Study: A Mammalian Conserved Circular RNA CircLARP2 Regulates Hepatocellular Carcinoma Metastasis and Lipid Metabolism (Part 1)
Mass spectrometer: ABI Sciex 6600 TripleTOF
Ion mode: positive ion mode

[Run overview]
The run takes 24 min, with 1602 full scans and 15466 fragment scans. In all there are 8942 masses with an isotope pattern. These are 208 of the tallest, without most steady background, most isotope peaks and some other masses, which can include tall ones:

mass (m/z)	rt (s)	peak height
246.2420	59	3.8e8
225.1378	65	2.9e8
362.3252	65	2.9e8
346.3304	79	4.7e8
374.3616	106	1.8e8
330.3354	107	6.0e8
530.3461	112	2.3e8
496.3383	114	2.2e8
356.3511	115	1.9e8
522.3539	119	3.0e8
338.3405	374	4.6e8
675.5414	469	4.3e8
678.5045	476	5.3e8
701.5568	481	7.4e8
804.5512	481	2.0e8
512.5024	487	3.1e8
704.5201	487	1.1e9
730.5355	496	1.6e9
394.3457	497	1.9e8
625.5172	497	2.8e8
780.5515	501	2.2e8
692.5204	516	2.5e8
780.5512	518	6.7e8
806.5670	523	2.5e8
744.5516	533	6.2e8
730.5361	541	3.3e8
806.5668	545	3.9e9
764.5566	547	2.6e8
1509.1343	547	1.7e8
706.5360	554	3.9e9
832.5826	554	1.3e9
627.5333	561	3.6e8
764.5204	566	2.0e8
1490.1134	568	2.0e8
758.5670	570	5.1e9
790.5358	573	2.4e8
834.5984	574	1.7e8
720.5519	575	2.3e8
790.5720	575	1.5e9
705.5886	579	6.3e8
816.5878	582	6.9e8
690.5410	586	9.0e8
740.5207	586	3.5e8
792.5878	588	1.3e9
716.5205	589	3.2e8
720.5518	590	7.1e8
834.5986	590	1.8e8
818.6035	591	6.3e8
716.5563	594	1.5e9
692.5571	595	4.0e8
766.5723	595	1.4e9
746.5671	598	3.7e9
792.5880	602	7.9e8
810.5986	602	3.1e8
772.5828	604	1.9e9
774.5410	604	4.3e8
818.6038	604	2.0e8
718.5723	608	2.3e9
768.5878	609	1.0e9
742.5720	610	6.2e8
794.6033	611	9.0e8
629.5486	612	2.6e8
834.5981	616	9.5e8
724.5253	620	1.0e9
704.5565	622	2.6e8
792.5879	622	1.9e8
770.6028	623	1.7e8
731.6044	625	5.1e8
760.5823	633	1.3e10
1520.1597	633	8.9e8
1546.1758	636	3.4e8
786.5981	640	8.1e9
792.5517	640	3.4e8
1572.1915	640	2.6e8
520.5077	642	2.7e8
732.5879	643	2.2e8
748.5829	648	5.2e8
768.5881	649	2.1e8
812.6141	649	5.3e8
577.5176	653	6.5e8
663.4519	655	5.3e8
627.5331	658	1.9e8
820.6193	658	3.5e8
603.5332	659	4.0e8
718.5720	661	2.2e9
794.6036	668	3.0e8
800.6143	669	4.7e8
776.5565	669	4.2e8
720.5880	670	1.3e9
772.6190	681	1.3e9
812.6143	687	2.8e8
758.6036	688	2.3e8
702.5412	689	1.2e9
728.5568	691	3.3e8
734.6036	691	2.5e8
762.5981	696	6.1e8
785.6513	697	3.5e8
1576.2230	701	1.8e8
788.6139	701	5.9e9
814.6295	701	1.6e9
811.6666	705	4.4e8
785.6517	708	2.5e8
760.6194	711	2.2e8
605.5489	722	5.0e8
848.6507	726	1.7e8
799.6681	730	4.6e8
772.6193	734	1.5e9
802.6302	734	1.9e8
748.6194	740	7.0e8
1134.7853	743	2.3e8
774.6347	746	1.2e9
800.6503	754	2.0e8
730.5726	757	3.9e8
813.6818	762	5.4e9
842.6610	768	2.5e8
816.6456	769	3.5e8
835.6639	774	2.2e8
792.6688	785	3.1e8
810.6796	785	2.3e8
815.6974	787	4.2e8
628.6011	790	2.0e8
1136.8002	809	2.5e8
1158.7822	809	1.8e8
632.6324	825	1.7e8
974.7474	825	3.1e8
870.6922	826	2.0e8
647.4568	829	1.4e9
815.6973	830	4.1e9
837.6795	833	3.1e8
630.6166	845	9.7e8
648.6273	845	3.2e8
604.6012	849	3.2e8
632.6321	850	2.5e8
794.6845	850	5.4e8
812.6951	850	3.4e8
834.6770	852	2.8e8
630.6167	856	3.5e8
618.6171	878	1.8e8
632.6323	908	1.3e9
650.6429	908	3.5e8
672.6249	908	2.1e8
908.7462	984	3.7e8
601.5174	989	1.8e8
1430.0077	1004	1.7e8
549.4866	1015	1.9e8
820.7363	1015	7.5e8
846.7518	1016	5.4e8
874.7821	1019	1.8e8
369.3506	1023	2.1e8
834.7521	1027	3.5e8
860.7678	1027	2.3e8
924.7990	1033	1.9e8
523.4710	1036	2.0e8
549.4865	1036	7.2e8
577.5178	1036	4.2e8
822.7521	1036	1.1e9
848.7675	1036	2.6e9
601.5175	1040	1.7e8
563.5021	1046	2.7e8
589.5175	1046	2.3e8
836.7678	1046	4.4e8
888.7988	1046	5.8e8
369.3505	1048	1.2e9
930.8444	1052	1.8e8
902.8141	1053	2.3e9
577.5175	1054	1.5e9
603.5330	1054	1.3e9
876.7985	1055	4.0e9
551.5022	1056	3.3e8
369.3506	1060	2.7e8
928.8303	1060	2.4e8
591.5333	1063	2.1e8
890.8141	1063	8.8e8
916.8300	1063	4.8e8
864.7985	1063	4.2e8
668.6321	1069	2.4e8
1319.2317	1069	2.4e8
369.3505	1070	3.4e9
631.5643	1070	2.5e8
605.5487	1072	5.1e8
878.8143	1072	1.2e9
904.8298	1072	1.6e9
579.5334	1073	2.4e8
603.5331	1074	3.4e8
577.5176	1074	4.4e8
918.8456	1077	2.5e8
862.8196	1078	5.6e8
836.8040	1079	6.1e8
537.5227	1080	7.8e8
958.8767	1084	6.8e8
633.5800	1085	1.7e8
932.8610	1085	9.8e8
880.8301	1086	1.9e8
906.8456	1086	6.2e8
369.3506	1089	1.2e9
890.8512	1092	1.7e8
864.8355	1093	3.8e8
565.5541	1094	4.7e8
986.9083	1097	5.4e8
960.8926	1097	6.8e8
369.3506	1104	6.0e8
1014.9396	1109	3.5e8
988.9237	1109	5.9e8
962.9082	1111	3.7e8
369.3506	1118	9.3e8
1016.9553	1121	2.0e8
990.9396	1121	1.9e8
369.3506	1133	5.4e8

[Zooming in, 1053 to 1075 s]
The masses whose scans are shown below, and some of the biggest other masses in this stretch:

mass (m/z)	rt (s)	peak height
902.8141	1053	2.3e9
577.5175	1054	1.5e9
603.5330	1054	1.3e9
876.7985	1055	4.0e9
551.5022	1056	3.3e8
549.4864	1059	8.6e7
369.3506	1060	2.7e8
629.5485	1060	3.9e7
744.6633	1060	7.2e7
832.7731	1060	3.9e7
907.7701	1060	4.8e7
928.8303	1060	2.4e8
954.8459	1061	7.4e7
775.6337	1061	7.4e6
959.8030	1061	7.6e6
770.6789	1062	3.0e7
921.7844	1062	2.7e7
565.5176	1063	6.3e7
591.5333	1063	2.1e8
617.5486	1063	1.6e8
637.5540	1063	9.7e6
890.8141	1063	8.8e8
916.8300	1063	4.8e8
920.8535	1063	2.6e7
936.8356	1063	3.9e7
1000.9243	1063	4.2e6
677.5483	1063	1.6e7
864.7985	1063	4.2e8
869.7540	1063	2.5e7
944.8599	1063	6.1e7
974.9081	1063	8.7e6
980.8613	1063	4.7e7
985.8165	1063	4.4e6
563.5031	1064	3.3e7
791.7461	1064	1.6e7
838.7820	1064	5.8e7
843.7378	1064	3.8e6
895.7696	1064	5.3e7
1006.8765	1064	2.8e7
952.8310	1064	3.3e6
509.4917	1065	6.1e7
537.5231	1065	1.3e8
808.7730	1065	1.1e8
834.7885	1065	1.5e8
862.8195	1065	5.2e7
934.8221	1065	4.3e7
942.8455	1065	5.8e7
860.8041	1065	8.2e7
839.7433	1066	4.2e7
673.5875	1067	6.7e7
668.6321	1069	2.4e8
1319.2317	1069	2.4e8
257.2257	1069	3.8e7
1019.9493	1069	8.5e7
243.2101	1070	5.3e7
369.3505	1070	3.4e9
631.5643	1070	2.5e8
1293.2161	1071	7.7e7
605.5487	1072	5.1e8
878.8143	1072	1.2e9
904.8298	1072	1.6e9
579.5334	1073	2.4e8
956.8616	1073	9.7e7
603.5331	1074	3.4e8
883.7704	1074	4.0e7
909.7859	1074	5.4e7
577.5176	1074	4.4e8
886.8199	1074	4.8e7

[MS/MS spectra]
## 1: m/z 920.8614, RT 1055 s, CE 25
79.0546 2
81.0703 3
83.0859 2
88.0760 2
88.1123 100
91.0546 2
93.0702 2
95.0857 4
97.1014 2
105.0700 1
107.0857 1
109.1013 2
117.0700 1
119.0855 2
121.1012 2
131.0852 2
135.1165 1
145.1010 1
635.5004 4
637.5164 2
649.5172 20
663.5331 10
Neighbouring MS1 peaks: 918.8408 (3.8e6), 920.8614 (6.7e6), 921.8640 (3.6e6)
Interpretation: Best ion formula, uncertain: C58H114NO6+. This spectrum alone may not be enough to confirm it.

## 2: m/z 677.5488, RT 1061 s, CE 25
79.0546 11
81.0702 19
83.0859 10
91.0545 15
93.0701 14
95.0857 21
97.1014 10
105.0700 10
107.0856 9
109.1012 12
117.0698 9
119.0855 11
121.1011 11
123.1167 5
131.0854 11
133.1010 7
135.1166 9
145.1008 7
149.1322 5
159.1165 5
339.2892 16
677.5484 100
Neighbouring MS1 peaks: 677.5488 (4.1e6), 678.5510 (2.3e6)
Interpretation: Best ion formula, uncertain: C45H73O4+.
Annotated peaks: 677.5484 C45H73O4+ precursor; 339.2892 C21H39O3+; 159.1165 C12H15+; 149.1322 C11H17+; 145.1008 C11H13+; 135.1166 C10H15+; 133.1010 C10H13+; 131.0854 C10H11+; 123.1167 C9H15+; 121.1011 C9H13+; 119.0855 C9H11+; 117.0698 C9H9+; 109.1012 C8H13+; 107.0856 C8H11+; 105.0700 C8H9+; 97.1014 C7H13+; 95.0857 C7H11+; 93.0701 C7H9+; 91.0545 C7H7+; 83.0859 C6H11+; 81.0702 C6H9+; 79.0546 C6H7+

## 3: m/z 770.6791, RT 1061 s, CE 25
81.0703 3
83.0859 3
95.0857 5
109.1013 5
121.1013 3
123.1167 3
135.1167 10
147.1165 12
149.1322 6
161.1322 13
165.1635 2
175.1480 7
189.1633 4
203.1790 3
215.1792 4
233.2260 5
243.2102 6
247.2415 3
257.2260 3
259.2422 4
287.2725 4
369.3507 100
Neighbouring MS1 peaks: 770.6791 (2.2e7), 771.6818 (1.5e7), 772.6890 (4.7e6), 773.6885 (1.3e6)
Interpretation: Ion C53H88NO2+, likely [M+NH4]+ of C53H84O2; structure open. Class: Steroids and steroid derivatives.
Annotated peaks: 369.3507 C27H45+; 259.2422 C19H31+; 243.2102 C18H27+; 233.2260 C17H29+; 215.1792 C16H23+; 189.1633 C14H21+; 175.1480 C13H19+; 161.1322 C12H17+; 149.1322 C11H17+; 147.1165 C11H15+; 135.1167 C10H15+; 109.1013 C8H13+; 95.0857 C7H11+

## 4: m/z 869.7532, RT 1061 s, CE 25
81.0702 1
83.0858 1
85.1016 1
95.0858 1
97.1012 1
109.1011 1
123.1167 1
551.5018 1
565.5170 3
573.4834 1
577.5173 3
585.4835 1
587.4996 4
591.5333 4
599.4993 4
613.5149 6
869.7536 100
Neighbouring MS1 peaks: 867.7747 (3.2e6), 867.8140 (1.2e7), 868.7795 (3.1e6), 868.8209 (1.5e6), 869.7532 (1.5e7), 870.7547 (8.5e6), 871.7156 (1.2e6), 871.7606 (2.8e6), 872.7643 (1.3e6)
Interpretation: Ion C54H102NaO6+, likely [M+Na]+ of C54H102O6; structure open. Class: Glycerolipids.
Annotated peaks: 869.7536 C54H102NaO6+ precursor; 613.5149 C38H70NaO4+; 599.4993 C37H68NaO4+; 587.4996 C36H68NaO4+; 577.5173 C35H70NaO4+; 565.5170 C34H70NaO4+; 123.1167 C9H15+; 109.1011 C8H13+; 97.1012 C7H13+; 95.0858 C7H11+; 85.1016 C6H13+; 83.0858 C6H11+; 81.0702 C6H9+

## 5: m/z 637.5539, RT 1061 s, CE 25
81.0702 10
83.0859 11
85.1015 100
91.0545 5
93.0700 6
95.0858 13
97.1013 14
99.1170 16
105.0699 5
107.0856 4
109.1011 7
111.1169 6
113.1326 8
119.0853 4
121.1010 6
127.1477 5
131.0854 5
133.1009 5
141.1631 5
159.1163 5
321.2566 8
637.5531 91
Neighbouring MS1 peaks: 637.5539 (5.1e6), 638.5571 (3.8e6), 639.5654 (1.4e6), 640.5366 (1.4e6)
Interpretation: Best ion formula, uncertain: C43H73O3+.
Annotated peaks: 637.5531 C43H73O3+ precursor; 159.1163 C12H15+; 141.1631 C10H21+; 133.1009 C10H13+; 131.0854 C10H11+; 127.1477 C9H19+; 121.1010 C9H13+; 119.0853 C9H11+; 113.1326 C8H17+; 111.1169 C8H15+; 109.1011 C8H13+; 107.0856 C8H11+; 105.0699 C8H9+; 99.1170 C7H15+; 97.1013 C7H13+; 95.0858 C7H11+; 93.0700 C7H9+; 91.0545 C7H7+; 85.1015 C6H13+; 83.0859 C6H11+; 81.0702 C6H9+

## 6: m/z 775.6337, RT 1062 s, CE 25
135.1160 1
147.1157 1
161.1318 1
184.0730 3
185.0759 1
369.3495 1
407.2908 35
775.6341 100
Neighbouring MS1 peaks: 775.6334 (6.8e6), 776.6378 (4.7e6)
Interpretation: Comes out with scan 3, and the two masses fit one molecule, C53H84O2, as [M+NH4]+ there and [M+Na]+ here. That would make the ion C53H84NaO2+.

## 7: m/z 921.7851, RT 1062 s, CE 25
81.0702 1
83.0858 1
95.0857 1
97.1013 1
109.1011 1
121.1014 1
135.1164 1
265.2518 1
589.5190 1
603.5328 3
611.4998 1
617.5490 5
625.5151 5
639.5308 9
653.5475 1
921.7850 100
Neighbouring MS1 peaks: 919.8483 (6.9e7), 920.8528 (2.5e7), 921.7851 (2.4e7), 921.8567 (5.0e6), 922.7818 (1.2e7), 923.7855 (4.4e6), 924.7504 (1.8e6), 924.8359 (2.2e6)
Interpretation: Best ion formula, uncertain: C58H106NaO6+.
Annotated peaks: 921.7850 C58H106NaO6+ precursor; 653.5475 C41H74NaO4+; 639.5308 C40H72NaO4+; 625.5151 C39H70NaO4+; 611.4998 C38H68NaO4+; 603.5328 C37H72NaO4+; 589.5190 C38H69O4+; 265.2518 C18H33O+; 135.1164 C10H15+; 121.1014 C9H13+; 109.1011 C8H13+; 97.1013 C7H13+; 95.0857 C7H11+; 83.0858 C6H11+; 81.0702 C6H9+

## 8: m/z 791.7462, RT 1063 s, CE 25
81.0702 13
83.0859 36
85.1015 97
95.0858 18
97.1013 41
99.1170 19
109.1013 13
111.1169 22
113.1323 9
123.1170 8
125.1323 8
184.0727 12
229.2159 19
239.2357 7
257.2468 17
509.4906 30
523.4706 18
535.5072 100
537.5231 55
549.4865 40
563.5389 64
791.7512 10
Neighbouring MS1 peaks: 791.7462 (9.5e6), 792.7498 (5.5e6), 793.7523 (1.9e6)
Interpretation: Ion C51H99O5+, likely [M+H]+ of C51H98O5; structure open. Class: Glycerolipids.
Annotated peaks: 791.7512 C51H99O5+ precursor; 563.5389 C37H71O3+; 549.4865 C35H65O4+; 537.5231 C35H69O3+; 535.5072 C35H67O3+; 523.4706 C33H63O4+; 257.2468 C16H33O2+; 229.2159 C14H29O2+; 125.1323 C9H17+; 123.1170 C9H15+; 113.1323 C8H17+; 111.1169 C8H15+; 109.1013 C8H13+; 99.1170 C7H15+; 97.1013 C7H13+; 95.0858 C7H11+; 85.1015 C6H13+; 83.0859 C6H11+; 81.0702 C6H9+

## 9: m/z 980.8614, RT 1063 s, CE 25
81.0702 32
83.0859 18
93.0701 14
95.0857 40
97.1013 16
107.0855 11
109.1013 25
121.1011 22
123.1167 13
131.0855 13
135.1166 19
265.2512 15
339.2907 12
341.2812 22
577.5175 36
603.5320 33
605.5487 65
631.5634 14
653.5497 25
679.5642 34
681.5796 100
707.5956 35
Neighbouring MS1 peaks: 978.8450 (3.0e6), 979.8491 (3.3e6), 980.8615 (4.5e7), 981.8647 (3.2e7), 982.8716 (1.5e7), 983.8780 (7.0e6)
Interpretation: Lipid: TG 60:6 (C63H110O6, [M+NH4]+).
Annotated peaks: 707.5956 C47H79O4+; 679.5642 C45H75O4+; 653.5497 C43H73O4+; 605.5487 C39H73O4+; 577.5175 C37H69O4+; 135.1166 C10H15+; 131.0855 C10H11+; 123.1167 C9H15+; 121.1011 C9H13+; 109.1013 C8H13+; 107.0855 C8H11+; 97.1013 C7H13+; 95.0857 C7H11+; 93.0701 C7H9+; 83.0859 C6H11+; 81.0702 C6H9+

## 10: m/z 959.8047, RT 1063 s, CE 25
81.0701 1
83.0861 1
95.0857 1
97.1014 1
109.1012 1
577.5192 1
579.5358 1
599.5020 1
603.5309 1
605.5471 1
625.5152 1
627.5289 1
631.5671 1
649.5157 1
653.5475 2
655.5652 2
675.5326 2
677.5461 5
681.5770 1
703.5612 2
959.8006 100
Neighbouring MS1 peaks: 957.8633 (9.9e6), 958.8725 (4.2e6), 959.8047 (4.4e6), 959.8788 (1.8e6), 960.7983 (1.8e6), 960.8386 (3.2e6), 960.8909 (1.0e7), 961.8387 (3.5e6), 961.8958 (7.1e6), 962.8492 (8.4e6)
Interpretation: Best ion formula, uncertain: C61H108NaO6+.
Annotated peaks: 959.8006 C61H108NaO6+ precursor; 677.5461 C43H74NaO4+; 675.5326 C43H72NaO4+; 653.5475 C41H74NaO4+; 649.5157 C41H70NaO4+; 631.5671 C41H75O4+; 625.5152 C39H70NaO4+; 605.5471 C37H74NaO4+; 603.5309 C37H72NaO4+; 579.5358 C37H71O4+; 577.5192 C37H69O4+; 109.1012 C8H13+; 97.1014 C7H13+; 95.0857 C7H11+; 83.0861 C6H11+; 81.0701 C6H9+

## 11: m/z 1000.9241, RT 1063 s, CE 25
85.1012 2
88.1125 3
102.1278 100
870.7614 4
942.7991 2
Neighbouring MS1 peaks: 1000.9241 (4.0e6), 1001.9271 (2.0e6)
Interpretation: Best ion formula, uncertain: C64H122NO6+. Class: Glycerolipids.

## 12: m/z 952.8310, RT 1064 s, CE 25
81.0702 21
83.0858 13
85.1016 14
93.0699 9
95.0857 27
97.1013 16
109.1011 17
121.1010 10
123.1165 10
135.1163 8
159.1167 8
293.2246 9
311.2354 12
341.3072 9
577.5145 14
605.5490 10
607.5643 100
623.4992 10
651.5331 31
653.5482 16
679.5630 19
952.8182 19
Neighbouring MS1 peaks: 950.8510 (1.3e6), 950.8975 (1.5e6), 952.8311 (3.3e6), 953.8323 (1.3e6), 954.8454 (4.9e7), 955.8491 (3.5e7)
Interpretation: Ion C61H110NO6+, likely [M+NH4]+ of C61H106O6; structure open. Class: Glycerolipids.
Annotated peaks: 651.5331 C43H71O4+; 607.5643 C39H75O4+; 605.5490 C39H73O4+; 159.1167 C12H15+; 135.1163 C10H15+; 123.1165 C9H15+; 121.1010 C9H13+; 109.1011 C8H13+; 97.1013 C7H13+; 95.0857 C7H11+; 93.0699 C7H9+; 85.1016 C6H13+; 83.0858 C6H11+; 81.0702 C6H9+

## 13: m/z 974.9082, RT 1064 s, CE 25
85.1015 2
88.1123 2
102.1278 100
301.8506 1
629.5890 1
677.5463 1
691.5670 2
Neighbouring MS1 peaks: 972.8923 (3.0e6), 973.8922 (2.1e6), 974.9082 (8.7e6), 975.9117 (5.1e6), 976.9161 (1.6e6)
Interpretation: Best ion formula, uncertain: C62H120NO6+. Class: Glycerolipids. This scan alone may not settle the call.

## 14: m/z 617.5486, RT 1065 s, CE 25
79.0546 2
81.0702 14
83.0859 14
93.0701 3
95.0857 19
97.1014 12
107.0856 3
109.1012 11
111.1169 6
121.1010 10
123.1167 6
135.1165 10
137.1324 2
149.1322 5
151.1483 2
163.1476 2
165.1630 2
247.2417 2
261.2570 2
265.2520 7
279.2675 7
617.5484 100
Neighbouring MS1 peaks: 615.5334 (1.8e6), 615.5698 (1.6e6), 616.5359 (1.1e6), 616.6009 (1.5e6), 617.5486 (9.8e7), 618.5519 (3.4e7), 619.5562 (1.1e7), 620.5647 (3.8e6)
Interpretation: Composition C40H73O4+; not identified further. Class: Glycerolipids.
Annotated peaks: 617.5484 C40H73O4+ precursor; 279.2675 C19H35O+; 265.2520 C18H33O+; 261.2570 C19H33+; 247.2417 C18H31+; 165.1630 C12H21+; 163.1476 C12H19+; 151.1483 C11H19+; 149.1322 C11H17+; 137.1324 C10H17+; 135.1165 C10H15+; 123.1167 C9H15+; 121.1010 C9H13+; 111.1169 C8H15+; 109.1012 C8H13+; 107.0856 C8H11+; 97.1014 C7H13+; 95.0857 C7H11+; 93.0701 C7H9+; 83.0859 C6H11+; 81.0702 C6H9+; 79.0546 C6H7+

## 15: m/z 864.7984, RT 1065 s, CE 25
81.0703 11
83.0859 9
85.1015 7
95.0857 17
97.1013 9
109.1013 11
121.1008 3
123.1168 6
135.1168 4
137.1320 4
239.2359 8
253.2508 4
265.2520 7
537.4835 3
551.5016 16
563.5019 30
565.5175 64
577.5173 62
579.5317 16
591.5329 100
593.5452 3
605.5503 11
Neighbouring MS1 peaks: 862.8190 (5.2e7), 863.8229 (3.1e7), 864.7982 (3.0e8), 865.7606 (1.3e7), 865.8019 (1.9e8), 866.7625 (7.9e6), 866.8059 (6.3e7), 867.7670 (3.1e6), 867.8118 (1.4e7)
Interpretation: Elutes with scan 4, and together they fit one molecule, C54H102O6, as [M+Na]+ there and [M+NH4]+ here. triacylglycerol; TG 51:1; C54H102O6; [M+NH4]+. Only the total of carbons and double bonds is known.
Annotated peaks: 605.5503 C39H73O4+; 565.5175 C36H69O4+; 563.5019 C36H67O4+; 265.2520 C18H33O+; 135.1168 C10H15+; 123.1168 C9H15+; 109.1013 C8H13+; 97.1013 C7H13+; 95.0857 C7H11+; 85.1015 C6H13+; 83.0859 C6H11+; 81.0703 C6H9+

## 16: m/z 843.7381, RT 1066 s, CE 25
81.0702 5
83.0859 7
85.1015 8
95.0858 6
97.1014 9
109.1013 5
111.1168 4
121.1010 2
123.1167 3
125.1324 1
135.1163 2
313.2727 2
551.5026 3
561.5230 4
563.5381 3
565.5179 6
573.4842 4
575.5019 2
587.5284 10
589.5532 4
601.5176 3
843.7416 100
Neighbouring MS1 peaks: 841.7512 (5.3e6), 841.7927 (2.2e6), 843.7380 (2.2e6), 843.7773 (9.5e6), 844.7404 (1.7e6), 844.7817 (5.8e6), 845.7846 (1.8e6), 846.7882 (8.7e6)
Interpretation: Composition C52H100NaO6+; not identified further. Class: Glycerolipids. Another ion of the same compound would help confirm this. The spectrum may be mixed.
Annotated peaks: 843.7416 C52H100NaO6+ precursor; 601.5176 C37H70NaO4+; 589.5532 C37H74NaO3+; 573.4842 C35H66NaO4+; 563.5381 C35H72NaO3+; 135.1163 C10H15+; 125.1324 C9H17+; 123.1167 C9H15+; 121.1010 C9H13+; 111.1168 C8H15+; 109.1013 C8H13+; 97.1014 C7H13+; 95.0858 C7H11+; 85.1015 C6H13+; 83.0859 C6H11+; 81.0702 C6H9+

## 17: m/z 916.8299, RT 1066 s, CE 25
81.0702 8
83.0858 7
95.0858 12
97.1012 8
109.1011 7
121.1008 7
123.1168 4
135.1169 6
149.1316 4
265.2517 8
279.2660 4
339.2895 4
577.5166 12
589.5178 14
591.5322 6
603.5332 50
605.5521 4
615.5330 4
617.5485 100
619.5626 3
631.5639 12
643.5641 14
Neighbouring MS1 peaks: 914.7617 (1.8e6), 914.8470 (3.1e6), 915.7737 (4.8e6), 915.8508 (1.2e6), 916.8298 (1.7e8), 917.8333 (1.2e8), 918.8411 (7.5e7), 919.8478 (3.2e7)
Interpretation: [M+NH4]+ of TG 55:3, C58H106O6 (rule-based lipid annotation).
Annotated peaks: 615.5330 C40H71O4+; 605.5521 C39H73O4+; 603.5332 C39H71O4+; 589.5178 C38H69O4+; 265.2517 C18H33O+; 149.1316 C11H17+; 135.1169 C10H15+; 123.1168 C9H15+; 121.1008 C9H13+; 109.1011 C8H13+; 97.1012 C7H13+; 95.0858 C7H11+; 83.0858 C6H11+; 81.0702 C6H9+

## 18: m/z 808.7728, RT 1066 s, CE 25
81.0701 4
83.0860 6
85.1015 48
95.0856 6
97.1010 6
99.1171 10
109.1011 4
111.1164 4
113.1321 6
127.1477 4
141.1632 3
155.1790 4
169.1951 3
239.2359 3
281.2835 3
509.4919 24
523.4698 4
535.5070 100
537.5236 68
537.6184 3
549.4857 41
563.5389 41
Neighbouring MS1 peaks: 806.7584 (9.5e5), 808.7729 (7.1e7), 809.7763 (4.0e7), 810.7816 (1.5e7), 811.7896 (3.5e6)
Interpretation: Comes out with scan 8, and together they fit one molecule, C51H98O5, as [M+H]+ there and [M+NH4]+ here. Lipid TG O-48:1 (C51H98O5, [M+NH4]+), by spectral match. Only the total of carbons and double bonds is known. Class: ether triacylglycerol.
Annotated peaks: 563.5389 C37H71O3+; 537.5236 C35H69O3+; 535.5070 C35H67O3+; 509.4919 C33H65O3+; 281.2835 C19H37O+; 169.1951 C12H25+; 155.1790 C11H23+; 141.1632 C10H21+; 127.1477 C9H19+; 113.1321 C8H17+; 111.1164 C8H15+; 109.1011 C8H13+; 99.1171 C7H15+; 97.1010 C7H13+; 95.0856 C7H11+; 85.1015 C6H13+; 83.0860 C6H11+; 81.0701 C6H9+

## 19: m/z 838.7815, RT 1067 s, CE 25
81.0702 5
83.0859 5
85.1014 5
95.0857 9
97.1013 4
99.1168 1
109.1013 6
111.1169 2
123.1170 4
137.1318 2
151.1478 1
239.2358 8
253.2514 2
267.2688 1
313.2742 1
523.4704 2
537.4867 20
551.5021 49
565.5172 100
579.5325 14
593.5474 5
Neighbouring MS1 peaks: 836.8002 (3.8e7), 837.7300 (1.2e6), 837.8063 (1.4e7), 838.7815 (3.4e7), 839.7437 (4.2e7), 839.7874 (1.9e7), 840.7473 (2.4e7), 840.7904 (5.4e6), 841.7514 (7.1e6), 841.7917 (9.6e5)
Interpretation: Level 3: TG 49:0 | C52H100O6 | [M+NH4]+.
Annotated peaks: 551.5021 C35H67O4+; 537.4867 C34H65O4+; 109.1013 C8H13+; 97.1013 C7H13+; 95.0857 C7H11+; 85.1014 C6H13+; 83.0859 C6H11+; 81.0702 C6H9+

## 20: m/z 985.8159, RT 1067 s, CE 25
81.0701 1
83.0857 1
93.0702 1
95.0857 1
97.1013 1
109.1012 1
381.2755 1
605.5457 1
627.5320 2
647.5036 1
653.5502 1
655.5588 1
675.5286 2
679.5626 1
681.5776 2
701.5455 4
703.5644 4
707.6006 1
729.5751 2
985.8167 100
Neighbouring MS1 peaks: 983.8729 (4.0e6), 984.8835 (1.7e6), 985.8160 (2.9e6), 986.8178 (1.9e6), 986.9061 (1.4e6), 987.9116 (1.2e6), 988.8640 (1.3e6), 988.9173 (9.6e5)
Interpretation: Appears at about the same time as scan 9, and together they fit one molecule, C63H110O6, as [M+NH4]+ there and [M+Na]+ here. So this ion is probably C63H110NaO6+.
Annotated peaks: 985.8167 C63H110NaO6+ precursor; 681.5776 C43H78NaO4+; 679.5626 C43H76NaO4+; 647.5036 C43H67O4+; 627.5320 C39H72NaO4+; 381.2755 C24H38NaO2+; 109.1012 C8H13+; 97.1013 C7H13+; 95.0857 C7H11+; 93.0702 C7H9+; 83.0857 C6H11+; 81.0701 C6H9+

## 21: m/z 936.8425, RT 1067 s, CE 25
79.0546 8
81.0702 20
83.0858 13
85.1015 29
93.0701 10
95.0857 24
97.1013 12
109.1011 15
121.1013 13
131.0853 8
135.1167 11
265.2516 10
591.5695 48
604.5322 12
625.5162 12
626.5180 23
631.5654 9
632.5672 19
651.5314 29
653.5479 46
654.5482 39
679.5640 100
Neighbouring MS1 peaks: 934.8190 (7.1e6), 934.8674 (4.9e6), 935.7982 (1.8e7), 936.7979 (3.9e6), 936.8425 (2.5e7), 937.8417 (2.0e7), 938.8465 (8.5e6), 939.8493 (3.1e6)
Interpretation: Fragments with one fitting formula: 135.1167 C10H15+, 131.0853 C10H11+, 121.1013 C9H13+, 109.1011 C8H13+, 97.1013 C7H13+, 95.0857 C7H11+, 93.0701 C7H9+, 85.1015 C6H13+, 83.0858 C6H11+, 81.0702 C6H9+, 79.0546 C6H7+.

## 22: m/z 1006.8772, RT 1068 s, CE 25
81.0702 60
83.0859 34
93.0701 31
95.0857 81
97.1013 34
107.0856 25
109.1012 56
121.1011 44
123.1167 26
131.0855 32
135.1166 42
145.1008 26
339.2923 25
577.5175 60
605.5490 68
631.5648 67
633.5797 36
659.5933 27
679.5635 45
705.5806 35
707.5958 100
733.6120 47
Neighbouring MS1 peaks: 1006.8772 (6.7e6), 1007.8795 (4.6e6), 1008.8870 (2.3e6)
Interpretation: Composition C65H116NO6+; not identified further. Class: Glycerolipids.
Annotated peaks: 733.6120 C49H81O4+; 707.5958 C47H79O4+; 705.5806 C47H77O4+; 631.5648 C41H75O4+; 605.5490 C39H73O4+; 577.5175 C37H69O4+; 339.2923 C24H37N+•; 145.1008 C11H13+; 135.1166 C10H15+; 131.0855 C10H11+; 123.1167 C9H15+; 121.1011 C9H13+; 109.1012 C8H13+; 107.0856 C8H11+; 97.1013 C7H13+; 95.0857 C7H11+; 93.0701 C7H9+; 83.0859 C6H11+; 81.0702 C6H9+

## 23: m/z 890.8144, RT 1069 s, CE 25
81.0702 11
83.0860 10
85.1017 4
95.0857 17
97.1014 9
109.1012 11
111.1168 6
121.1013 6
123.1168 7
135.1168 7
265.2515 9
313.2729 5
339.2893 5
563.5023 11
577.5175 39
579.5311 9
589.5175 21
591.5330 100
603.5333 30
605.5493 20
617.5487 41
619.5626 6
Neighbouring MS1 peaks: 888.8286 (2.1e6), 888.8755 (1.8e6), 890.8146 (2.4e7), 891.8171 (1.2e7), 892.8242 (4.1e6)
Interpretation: [M+NH4]+ of TG 53:2, C56H104O6 (rule-based lipid annotation). Only the total of carbons and double bonds is known.
Annotated peaks: 617.5487 C40H73O4+; 605.5493 C39H73O4+; 603.5333 C39H71O4+; 591.5330 C38H71O4+; 589.5175 C38H69O4+; 577.5175 C37H69O4+; 563.5023 C36H67O4+; 339.2893 C21H39O3+; 313.2729 C19H37O3+; 135.1168 C10H15+; 123.1168 C9H15+; 121.1013 C9H13+; 111.1168 C8H15+; 109.1012 C8H13+; 97.1014 C7H13+; 95.0857 C7H11+; 85.1017 C6H13+; 83.0860 C6H11+; 81.0702 C6H9+

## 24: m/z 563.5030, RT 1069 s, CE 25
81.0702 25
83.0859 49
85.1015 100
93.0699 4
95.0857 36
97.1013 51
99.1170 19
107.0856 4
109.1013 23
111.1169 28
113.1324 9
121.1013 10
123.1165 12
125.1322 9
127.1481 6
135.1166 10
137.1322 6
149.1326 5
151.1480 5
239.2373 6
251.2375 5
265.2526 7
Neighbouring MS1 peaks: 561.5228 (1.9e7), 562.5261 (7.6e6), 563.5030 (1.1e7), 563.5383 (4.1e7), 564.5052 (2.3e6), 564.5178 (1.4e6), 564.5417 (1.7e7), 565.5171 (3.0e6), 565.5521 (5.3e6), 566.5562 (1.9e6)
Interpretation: Comes out with scan 15, which has this ion among its fragments, so it may be a piece formed before the scan. Going by this scan only: Ion C36H67O4+, likely [M+H-H2O]+ of C36H68O5; structure open. Class: Glycerolipids.
Annotated peaks: 265.2526 C18H33O+; 251.2375 C17H31O+; 239.2373 C16H31O+; 151.1480 C11H19+; 149.1326 C11H17+; 137.1322 C10H17+; 135.1166 C10H15+; 127.1481 C9H19+; 125.1322 C9H17+; 123.1165 C9H15+; 121.1013 C9H13+; 113.1324 C8H17+; 111.1169 C8H15+; 109.1013 C8H13+; 107.0856 C8H11+; 99.1170 C7H15+; 97.1013 C7H13+; 95.0857 C7H11+; 85.1015 C6H13+; 83.0859 C6H11+; 81.0702 C6H9+

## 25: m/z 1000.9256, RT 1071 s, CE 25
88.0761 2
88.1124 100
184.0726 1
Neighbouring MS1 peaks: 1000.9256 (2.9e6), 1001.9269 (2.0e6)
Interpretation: Best ion formula, uncertain: C64H122NO6+. This scan alone may not settle the call.

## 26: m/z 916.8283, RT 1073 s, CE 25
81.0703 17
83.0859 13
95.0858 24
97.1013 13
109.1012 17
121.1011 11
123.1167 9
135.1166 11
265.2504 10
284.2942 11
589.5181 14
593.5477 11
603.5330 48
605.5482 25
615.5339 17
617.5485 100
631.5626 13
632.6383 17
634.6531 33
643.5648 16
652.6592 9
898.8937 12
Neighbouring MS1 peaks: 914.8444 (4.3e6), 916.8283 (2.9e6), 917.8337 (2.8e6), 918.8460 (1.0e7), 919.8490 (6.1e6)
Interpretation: Level 3: TG 55:3 | C58H106O6 | [M+NH4]+.
Annotated peaks: 652.6592 C42H86NO3+; 643.5648 C42H75O4+; 615.5339 C40H71O4+; 603.5330 C39H71O4+; 589.5181 C38H69O4+; 284.2942 C18H38NO+; 135.1166 C10H15+; 123.1167 C9H15+; 121.1011 C9H13+; 109.1012 C8H13+; 97.1013 C7H13+; 95.0858 C7H11+; 83.0859 C6H11+; 81.0703 C6H9+

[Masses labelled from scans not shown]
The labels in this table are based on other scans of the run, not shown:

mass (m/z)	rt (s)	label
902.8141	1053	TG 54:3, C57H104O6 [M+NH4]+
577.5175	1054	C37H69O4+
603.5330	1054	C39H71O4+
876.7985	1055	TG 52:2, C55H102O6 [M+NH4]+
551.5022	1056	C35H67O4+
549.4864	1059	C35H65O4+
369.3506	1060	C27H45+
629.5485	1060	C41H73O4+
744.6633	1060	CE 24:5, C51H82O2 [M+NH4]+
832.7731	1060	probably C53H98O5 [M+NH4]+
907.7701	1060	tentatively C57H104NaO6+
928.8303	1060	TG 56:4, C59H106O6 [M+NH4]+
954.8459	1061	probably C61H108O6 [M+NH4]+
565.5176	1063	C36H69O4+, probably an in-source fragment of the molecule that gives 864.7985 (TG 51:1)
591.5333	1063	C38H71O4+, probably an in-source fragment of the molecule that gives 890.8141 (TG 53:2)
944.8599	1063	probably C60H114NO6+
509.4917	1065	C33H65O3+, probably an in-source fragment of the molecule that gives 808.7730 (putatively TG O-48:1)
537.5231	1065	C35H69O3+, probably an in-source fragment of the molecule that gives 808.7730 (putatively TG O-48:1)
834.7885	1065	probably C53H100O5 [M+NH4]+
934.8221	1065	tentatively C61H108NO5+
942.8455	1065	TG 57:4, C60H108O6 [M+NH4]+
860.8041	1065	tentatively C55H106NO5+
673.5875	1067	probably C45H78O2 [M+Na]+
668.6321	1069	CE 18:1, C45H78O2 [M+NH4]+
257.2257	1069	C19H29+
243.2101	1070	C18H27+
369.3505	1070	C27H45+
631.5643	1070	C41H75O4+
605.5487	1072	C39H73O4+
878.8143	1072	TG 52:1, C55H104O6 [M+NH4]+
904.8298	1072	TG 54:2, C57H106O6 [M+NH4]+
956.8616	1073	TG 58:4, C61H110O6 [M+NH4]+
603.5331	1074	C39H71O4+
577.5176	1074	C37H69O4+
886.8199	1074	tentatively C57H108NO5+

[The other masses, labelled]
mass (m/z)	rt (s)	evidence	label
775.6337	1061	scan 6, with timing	probably [M+Na]+ of the molecule that gives 770.6789 (C53H84O2)
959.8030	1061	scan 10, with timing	probably [M+Na]+ of the molecule that gives 954.8459 (C61H108O6)
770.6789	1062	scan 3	probably C53H84O2 [M+NH4]+
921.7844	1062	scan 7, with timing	probably [M+Na]+ of the molecule that gives 916.8300 (TG 55:3)
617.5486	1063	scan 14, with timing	C40H73O4+, probably an in-source fragment of the molecule that gives 890.8141 (TG 53:2)
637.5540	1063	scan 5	tentatively C43H73O3+
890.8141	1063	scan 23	TG 53:2, C56H104O6 [M+NH4]+
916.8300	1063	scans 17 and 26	TG 55:3, C58H106O6 [M+NH4]+
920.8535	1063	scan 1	tentatively C58H114NO6+
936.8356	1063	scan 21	unassigned
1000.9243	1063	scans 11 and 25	tentatively C64H122NO6+
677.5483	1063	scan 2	tentatively C45H73O4+
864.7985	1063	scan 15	TG 51:1, C54H102O6 [M+NH4]+
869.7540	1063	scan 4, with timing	probably [M+Na]+ of the molecule that gives 864.7985 (TG 51:1)
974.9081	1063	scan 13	tentatively C62H120NO6+
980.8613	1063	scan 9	TG 60:6, C63H110O6 [M+NH4]+
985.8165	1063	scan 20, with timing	probably [M+Na]+ of the molecule that gives 980.8613 (TG 60:6)
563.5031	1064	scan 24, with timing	C36H67O4+, probably an in-source fragment of the molecule that gives 890.8141 (TG 53:2)
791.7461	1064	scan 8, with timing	probably [M+H]+ of the molecule that gives 808.7730 (putatively TG O-48:1)
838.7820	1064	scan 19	TG 49:0, C52H100O6 [M+NH4]+
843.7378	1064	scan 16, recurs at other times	probably C52H100NaO6+ (the spectrum may be mixed) (perhaps background, or a peak's tail)
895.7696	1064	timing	probably [M+Na]+ of the molecule that gives 890.8141 (TG 53:2)
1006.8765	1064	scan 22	C65H116NO6+
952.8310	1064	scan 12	probably C61H106O6 [M+NH4]+
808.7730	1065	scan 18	putatively TG O-48:1, C51H98O5 [M+NH4]+
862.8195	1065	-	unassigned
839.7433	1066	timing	probably [M+Na]+ of the molecule that gives 834.7885 (C53H100O5)
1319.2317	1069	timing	probably [2M+NH4]+ of the molecule that gives 668.6321 (CE 18:1)
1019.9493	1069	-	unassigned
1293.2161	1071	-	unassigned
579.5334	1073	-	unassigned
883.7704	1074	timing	probably [M+Na]+ of the molecule that gives 878.8143 (TG 52:1)
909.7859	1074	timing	probably [M+Na]+ of the molecule that gives 904.8298 (TG 54:2)

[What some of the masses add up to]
- At 1061 s, 2 masses probably come from one molecule, C61H108O6: 954.8459 [M+NH4]+ and 959.8030 [M+Na]+.
- At 1062 s, 2 masses probably come from one molecule, C53H84O2: 770.6789 [M+NH4]+ and 775.6337 [M+Na]+.
- At 1063 s, 5 masses probably come from one molecule, TG 53:2 (C56H104O6): 890.8141 [M+NH4]+, 895.7696 [M+Na]+, 563.5031 fragment, 591.5333 fragment and 617.5486 fragment.
- At 1063 s, 2 masses probably come from one molecule, TG 55:3 (C58H106O6): 916.8300 [M+NH4]+ and 921.7844 [M+Na]+.
- At 1063 s, 3 masses probably come from one molecule, TG 51:1 (C54H102O6): 864.7985 [M+NH4]+, 869.7540 [M+Na]+ and 565.5176 fragment.
- At 1063 s, 2 masses probably come from one molecule, TG 60:6 (C63H110O6): 980.8613 [M+NH4]+ and 985.8165 [M+Na]+.
- At 1065 s, 4 masses probably come from one molecule, putatively TG O-48:1 (C51H98O5): 808.7730 [M+NH4]+, 791.7461 [M+H]+, 509.4917 fragment and 537.5231 fragment.
- At 1065 s, 2 masses probably come from one molecule, C53H100O5: 834.7885 [M+NH4]+ and 839.7433 [M+Na]+.
- At 1069 s, 2 masses probably come from one molecule, CE 18:1 (C45H78O2): 668.6321 [M+NH4]+ and 1319.2317 [2M+NH4]+.
- At 1072 s, 2 masses probably come from one molecule, TG 54:2 (C57H106O6): 904.8298 [M+NH4]+ and 909.7859 [M+Na]+.
- At 1072 s, 2 masses probably come from one molecule, TG 52:1 (C55H104O6): 878.8143 [M+NH4]+ and 883.7704 [M+Na]+.